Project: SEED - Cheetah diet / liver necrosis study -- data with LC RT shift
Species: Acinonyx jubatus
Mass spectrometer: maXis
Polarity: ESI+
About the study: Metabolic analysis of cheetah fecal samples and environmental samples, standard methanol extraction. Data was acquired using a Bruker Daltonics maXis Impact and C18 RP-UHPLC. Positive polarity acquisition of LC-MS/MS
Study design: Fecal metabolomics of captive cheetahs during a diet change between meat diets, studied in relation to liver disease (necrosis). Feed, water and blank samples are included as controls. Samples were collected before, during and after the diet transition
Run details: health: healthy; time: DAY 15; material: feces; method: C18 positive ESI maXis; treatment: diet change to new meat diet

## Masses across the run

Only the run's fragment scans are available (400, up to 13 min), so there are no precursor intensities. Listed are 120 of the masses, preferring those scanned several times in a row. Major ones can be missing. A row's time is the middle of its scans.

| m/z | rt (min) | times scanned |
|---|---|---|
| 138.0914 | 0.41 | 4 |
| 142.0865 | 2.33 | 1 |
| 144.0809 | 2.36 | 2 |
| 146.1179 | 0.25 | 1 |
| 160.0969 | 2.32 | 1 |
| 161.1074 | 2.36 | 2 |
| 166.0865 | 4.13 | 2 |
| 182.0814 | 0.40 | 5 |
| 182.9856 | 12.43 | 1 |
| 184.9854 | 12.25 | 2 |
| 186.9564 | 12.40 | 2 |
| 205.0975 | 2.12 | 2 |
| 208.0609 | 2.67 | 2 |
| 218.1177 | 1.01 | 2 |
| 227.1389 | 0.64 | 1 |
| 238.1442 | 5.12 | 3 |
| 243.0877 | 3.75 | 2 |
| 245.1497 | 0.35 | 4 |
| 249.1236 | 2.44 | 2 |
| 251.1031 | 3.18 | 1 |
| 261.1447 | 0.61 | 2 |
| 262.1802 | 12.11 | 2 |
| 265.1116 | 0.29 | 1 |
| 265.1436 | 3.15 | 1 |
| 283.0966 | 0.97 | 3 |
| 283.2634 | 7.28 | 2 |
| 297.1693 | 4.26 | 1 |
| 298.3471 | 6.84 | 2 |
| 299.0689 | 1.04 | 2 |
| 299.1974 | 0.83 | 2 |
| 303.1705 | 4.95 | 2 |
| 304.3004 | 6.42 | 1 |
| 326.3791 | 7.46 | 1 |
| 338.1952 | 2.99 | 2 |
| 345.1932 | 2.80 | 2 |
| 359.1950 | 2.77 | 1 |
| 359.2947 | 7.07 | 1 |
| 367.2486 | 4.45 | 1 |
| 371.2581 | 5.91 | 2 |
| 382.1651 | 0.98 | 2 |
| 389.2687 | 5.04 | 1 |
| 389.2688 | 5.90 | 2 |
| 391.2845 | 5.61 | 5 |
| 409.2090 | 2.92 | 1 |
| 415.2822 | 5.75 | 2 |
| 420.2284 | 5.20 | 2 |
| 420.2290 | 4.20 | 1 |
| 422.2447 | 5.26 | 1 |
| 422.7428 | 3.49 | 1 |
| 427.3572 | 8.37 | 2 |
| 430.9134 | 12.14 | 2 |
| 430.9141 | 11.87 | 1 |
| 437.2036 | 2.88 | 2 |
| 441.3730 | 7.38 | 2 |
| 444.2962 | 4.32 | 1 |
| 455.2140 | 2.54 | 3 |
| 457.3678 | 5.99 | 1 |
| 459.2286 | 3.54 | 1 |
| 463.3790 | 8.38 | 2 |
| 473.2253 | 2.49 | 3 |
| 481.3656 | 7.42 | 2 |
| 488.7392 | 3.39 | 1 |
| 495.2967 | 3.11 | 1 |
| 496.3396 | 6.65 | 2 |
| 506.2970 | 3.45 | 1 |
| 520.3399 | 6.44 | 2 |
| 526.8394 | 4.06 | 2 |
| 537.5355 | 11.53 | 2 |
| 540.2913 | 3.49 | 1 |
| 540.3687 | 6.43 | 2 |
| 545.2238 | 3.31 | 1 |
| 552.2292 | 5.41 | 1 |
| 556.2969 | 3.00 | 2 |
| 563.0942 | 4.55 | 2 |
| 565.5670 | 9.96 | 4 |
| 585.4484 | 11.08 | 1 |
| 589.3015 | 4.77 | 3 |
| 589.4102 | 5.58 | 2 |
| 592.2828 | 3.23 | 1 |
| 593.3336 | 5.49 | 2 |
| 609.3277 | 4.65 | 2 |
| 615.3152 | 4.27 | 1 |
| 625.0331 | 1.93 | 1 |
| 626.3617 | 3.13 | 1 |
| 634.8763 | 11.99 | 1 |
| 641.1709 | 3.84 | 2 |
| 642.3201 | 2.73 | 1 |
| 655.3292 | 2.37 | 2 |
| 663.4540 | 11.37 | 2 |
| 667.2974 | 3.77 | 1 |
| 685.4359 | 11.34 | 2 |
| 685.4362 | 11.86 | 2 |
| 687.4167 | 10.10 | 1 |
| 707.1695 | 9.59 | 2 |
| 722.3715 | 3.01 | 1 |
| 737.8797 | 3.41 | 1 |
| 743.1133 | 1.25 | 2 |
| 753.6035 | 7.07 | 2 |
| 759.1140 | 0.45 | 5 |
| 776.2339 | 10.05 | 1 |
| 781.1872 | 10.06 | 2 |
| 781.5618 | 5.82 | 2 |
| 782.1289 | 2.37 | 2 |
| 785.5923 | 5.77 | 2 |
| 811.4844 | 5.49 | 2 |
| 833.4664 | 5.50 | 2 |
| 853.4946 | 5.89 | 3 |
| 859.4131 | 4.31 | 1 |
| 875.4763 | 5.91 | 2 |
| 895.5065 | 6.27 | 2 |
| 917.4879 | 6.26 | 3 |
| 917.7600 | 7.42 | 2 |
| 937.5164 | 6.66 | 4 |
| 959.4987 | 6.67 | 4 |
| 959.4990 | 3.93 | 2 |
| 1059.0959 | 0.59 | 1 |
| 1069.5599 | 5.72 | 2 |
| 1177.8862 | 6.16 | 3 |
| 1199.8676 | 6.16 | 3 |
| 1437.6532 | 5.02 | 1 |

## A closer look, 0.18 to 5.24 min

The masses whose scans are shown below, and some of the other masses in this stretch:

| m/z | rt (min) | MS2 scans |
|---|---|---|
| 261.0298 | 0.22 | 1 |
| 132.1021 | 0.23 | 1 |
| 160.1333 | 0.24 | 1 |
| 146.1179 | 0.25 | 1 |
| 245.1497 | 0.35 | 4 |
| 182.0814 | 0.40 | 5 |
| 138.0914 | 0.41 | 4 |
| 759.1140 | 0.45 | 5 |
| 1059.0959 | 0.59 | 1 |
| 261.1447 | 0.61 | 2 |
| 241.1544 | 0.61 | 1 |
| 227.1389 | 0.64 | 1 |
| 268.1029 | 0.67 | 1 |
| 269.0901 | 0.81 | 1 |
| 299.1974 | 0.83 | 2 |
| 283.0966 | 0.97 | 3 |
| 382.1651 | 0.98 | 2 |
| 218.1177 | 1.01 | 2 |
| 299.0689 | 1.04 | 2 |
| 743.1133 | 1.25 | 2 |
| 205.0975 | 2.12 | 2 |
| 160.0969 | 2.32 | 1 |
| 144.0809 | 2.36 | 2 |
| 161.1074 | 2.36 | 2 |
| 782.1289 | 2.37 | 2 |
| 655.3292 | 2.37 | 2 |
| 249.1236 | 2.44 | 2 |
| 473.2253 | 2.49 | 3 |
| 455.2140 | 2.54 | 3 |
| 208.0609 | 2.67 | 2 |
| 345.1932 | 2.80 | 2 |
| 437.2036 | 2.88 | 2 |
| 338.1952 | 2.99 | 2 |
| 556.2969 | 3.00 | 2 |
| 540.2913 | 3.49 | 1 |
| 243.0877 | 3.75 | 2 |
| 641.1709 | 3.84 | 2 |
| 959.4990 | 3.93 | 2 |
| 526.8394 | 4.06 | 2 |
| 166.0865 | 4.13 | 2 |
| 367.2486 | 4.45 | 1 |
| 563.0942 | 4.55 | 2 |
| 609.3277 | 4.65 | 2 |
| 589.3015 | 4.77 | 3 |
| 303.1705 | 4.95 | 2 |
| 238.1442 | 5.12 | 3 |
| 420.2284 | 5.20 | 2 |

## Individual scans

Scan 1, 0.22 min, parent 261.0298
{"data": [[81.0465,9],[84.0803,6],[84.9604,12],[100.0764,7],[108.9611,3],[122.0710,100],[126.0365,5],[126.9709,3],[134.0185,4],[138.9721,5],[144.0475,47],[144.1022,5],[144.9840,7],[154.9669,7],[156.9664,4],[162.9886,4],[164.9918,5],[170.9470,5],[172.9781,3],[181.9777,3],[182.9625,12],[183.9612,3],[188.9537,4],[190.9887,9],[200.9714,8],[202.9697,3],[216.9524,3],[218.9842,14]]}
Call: Reads as inorganic or metal-containing ion. A better scan would help confirm this.

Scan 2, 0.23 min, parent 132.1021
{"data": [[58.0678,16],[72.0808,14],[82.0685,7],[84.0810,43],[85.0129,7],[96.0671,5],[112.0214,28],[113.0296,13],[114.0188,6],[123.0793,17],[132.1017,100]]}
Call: Ion C6H14NO2+, likely [M+H]+ of C6H13NO2; structure open.

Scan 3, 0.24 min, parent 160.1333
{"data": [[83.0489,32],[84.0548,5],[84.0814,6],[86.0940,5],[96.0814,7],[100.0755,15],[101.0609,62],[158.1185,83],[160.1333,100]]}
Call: The ion is C8H18NO2+. A better scan would help confirm this.

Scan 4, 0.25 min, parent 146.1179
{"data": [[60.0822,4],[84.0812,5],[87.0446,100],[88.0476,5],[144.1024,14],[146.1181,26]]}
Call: [M]+ of C7H16NO2; best candidate, uncertain: Acetylcholine, CC(=O)OCC[N+](C)(C)C.
Chance of each structure for C7H16NO2 [M]+:
- Acetylcholine, CC(=O)OCC[N+](C)(C)C: 0.57
- Deoxycarnitine, C[N+](C)(C)CCCC(=O)O: 0.09
- something else: 0.34
Annotated peaks:
- 84.0812 C5H10N+ loss of C2H6O2
- 87.0446 C4H7O2+ loss of C3H9N
- 146.1181 C7H16NO2+ (precursor)

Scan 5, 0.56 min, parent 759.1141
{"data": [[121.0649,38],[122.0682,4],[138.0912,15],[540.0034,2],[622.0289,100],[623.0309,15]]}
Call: Small ions: 138.0912 C8H12NO+, 121.0649 C8H9O+.

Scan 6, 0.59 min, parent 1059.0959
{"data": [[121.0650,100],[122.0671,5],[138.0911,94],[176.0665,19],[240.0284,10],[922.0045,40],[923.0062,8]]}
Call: Small ions: 138.0911 C8H12NO+, 121.0650 C8H9O+.

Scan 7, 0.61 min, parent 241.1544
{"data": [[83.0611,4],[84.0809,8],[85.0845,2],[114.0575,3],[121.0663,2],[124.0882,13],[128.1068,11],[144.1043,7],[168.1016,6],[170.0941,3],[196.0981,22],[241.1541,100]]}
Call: The ion is C12H21N2O3+.
Annotated peaks:
- 83.0611 C4H7N2+
- 84.0809 C5H10N+
- 128.1068 C7H14NO+
- 168.1016 C9H14NO2+ loss of C3H7NO
- 241.1541 C12H21N2O3+ (precursor)

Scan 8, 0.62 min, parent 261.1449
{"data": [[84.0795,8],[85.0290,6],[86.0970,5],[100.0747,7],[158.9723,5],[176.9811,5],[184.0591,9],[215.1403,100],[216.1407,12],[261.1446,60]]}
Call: The ion is C11H21N2O5+. A better scan would help confirm this.

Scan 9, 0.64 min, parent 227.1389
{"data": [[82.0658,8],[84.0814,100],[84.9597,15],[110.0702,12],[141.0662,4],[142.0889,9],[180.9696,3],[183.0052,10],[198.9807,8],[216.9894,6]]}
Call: Ion C11H19N2O3+, likely [M+H]+ of C11H18N2O3; structure open. Likely class: Carboxylic acids and derivatives.
Annotated peaks:
- 82.0658 C5H8N+
- 84.0814 C5H10N+

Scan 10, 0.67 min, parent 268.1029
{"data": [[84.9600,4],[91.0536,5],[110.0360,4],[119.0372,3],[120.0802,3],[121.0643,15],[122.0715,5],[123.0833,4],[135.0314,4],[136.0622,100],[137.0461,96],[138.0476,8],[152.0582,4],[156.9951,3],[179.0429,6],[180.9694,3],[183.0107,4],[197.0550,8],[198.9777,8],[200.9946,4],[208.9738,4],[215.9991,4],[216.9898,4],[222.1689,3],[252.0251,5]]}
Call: [M+H]+ of C10H13N5O4; a weak lead is Adenosine, Nc1ncnc2c1ncn2C1OC(CO)C(O)C1O or something close to it.
Chance of each structure for C10H13N5O4 [M+H]+:
- Adenosine, Nc1ncnc2c1ncn2C1OC(CO)C(O)C1O: 0.38
- something else: 0.62
Annotated peaks:
- 91.0536 C7H7+
- 122.0715 C6H8N3+
- 136.0622 C5H6N5+
- 137.0461 C5H5N4O+
- 197.0550 C8H9N2O4+ loss of C2H5N3

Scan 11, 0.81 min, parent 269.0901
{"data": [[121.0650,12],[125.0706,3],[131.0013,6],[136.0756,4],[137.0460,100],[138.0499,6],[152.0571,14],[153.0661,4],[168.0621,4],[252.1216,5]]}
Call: Small ions: 137.0460 C5H5N4O+, 121.0650 C8H9O+.

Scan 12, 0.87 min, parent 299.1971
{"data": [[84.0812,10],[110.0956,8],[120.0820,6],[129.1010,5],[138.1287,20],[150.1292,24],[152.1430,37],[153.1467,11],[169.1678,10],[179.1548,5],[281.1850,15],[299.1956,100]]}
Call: Ion C15H27N2O4+, likely [M+H]+ of C15H26N2O4; structure open. A better scan would help confirm this.
Chance of each structure for C15H26N2O4 [M+H]+:
- O=C(O)CCC(O)C(=O)NCC1CCCN2CCCCC12 (in silico): 0.13
- something else: 0.87
Annotated peaks:
- 84.0812 C5H10N+
- 110.0956 C7H12N+
- 138.1287 C9H16N+
- 152.1430 C10H18N+
- 179.1548 C11H19N2+
- 299.1956 C15H27N2O4+ (precursor)

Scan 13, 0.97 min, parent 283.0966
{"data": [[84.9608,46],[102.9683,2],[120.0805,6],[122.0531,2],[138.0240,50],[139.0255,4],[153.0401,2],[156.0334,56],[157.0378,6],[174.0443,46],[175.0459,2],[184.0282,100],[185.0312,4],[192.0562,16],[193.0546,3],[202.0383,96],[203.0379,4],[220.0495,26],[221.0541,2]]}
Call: Probably not a sample metabolite as such: calcium adduct ion, CaC11H19N2O4+.

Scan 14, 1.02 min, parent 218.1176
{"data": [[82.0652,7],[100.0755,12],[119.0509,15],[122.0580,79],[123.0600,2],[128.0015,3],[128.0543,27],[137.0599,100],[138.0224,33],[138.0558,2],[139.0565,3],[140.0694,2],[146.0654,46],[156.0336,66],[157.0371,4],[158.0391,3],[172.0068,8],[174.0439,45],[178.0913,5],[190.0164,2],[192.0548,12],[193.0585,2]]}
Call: Small ions: 137.0599 C8H9O2+, 100.0755 C5H10NO+, 82.0652 C5H8N+.

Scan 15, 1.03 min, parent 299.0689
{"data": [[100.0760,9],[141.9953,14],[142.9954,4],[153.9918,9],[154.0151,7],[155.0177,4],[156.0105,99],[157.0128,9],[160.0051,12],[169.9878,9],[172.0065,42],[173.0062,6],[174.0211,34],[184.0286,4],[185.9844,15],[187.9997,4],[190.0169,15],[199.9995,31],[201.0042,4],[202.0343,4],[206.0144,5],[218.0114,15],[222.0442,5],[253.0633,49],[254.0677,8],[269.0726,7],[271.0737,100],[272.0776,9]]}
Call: Probably not a sample metabolite as such: iron adduct ion, FeC11H19N2O4+.

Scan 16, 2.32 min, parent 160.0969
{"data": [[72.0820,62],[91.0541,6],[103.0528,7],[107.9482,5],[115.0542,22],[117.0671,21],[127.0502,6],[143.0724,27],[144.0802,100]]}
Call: The ion is C7H14NO3+. Much of the strong signal is not assigned to this ion.

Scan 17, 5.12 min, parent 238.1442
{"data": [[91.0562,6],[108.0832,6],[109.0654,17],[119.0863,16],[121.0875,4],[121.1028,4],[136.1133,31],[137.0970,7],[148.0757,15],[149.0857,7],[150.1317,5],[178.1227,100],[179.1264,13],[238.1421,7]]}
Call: Ion C13H20NO3+, likely [M+H]+ of C13H19NO3; structure open.
Annotated peaks:
- 109.0654 C7H9O+
- 119.0863 C9H11+
- 137.0970 C9H13O+
- 148.0757 C9H10NO+ loss of C4H10O2
- 178.1227 C11H16NO+ loss of C2H4O2
- 238.1421 C13H20NO3+ (precursor)

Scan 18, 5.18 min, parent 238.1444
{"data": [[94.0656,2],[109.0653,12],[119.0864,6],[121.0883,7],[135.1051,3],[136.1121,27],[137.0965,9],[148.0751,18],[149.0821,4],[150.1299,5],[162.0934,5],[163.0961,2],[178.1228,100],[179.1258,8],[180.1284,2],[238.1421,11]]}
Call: Ion C13H20NO3+, likely [M+H]+ of C13H19NO3; structure open.
Annotated peaks:
- 109.0653 C7H9O+
- 119.0864 C9H11+
- 136.1121 C9H14N+
- 137.0965 C9H13O+
- 148.0751 C9H10NO+ loss of C4H10O2
- 178.1228 C11H16NO+ loss of C2H4O2
- 238.1421 C13H20NO3+ (precursor)

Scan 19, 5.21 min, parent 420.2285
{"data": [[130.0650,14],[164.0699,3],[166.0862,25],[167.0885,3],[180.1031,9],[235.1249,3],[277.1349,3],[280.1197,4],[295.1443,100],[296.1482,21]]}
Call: Ion formula probably C25H30N3O3+.
Annotated peaks:
- 130.0650 C9H8N+
- 166.0862 C9H12NO2+
- 180.1031 C10H14NO2+
- 295.1443 C18H19N2O2+

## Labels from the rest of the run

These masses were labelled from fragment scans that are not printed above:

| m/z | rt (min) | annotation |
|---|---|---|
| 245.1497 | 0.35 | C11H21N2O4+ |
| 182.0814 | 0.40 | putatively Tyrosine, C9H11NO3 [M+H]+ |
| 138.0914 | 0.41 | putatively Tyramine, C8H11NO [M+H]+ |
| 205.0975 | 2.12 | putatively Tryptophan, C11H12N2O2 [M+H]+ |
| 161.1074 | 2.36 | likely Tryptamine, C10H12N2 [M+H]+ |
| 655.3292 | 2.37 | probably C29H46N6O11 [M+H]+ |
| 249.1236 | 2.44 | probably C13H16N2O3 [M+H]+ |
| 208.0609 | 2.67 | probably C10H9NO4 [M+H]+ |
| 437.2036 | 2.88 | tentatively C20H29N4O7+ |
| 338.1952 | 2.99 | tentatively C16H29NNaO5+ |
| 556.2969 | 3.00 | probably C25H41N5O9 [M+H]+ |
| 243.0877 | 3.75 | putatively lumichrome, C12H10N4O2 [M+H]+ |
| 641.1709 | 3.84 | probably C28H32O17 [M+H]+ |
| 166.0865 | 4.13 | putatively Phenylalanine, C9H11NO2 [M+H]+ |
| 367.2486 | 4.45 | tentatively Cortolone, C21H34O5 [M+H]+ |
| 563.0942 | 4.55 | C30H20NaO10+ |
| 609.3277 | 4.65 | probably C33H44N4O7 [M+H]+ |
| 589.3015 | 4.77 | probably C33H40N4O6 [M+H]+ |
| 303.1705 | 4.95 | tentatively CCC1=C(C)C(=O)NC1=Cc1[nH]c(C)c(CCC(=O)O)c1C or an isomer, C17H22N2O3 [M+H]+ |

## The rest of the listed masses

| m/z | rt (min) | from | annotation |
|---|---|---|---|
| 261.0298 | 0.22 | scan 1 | probably an inorganic or metal-containing ion |
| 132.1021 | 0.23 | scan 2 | probably C6H13NO2 [M+H]+ |
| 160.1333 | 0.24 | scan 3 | probably C8H18NO2+ |
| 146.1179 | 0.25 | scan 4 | tentatively Acetylcholine, C7H16NO2 [M]+ |
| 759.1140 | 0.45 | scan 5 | unassigned |
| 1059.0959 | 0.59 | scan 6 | unassigned |
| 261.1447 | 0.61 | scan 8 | probably C11H21N2O5+ |
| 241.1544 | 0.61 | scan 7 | C12H21N2O3+ |
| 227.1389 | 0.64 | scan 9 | probably C11H18N2O3 [M+H]+ |
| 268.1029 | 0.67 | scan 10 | tentatively Adenosine or an isomer, C10H13N5O4 [M+H]+ |
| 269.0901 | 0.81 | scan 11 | unassigned |
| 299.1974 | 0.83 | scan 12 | probably C15H26N2O4 [M+H]+ |
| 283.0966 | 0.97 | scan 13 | probably a calcium adduct ion |
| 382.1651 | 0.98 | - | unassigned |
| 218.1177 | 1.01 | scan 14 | unassigned |
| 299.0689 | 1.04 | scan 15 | probably an iron adduct ion |
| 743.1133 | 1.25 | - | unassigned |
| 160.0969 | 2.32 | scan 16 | probably C7H14NO3+ (the spectrum may be mixed) |
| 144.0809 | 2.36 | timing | probably [M+H-NH3]+ of the molecule that gives 161.1074 (likely Tryptamine) |
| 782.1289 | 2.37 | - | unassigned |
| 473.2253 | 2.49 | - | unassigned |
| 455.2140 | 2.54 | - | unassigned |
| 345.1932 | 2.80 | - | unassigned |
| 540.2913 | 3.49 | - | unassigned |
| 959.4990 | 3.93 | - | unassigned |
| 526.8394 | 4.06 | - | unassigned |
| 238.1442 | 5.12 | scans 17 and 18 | probably C13H19NO3 [M+H]+ |
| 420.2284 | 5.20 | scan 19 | tentatively C25H30N3O3+ |

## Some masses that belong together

- At 2.36 min, 2 masses probably come from one molecule, likely Tryptamine (C10H12N2): 161.1074 [M+H]+ and 144.0809 [M+H-NH3]+.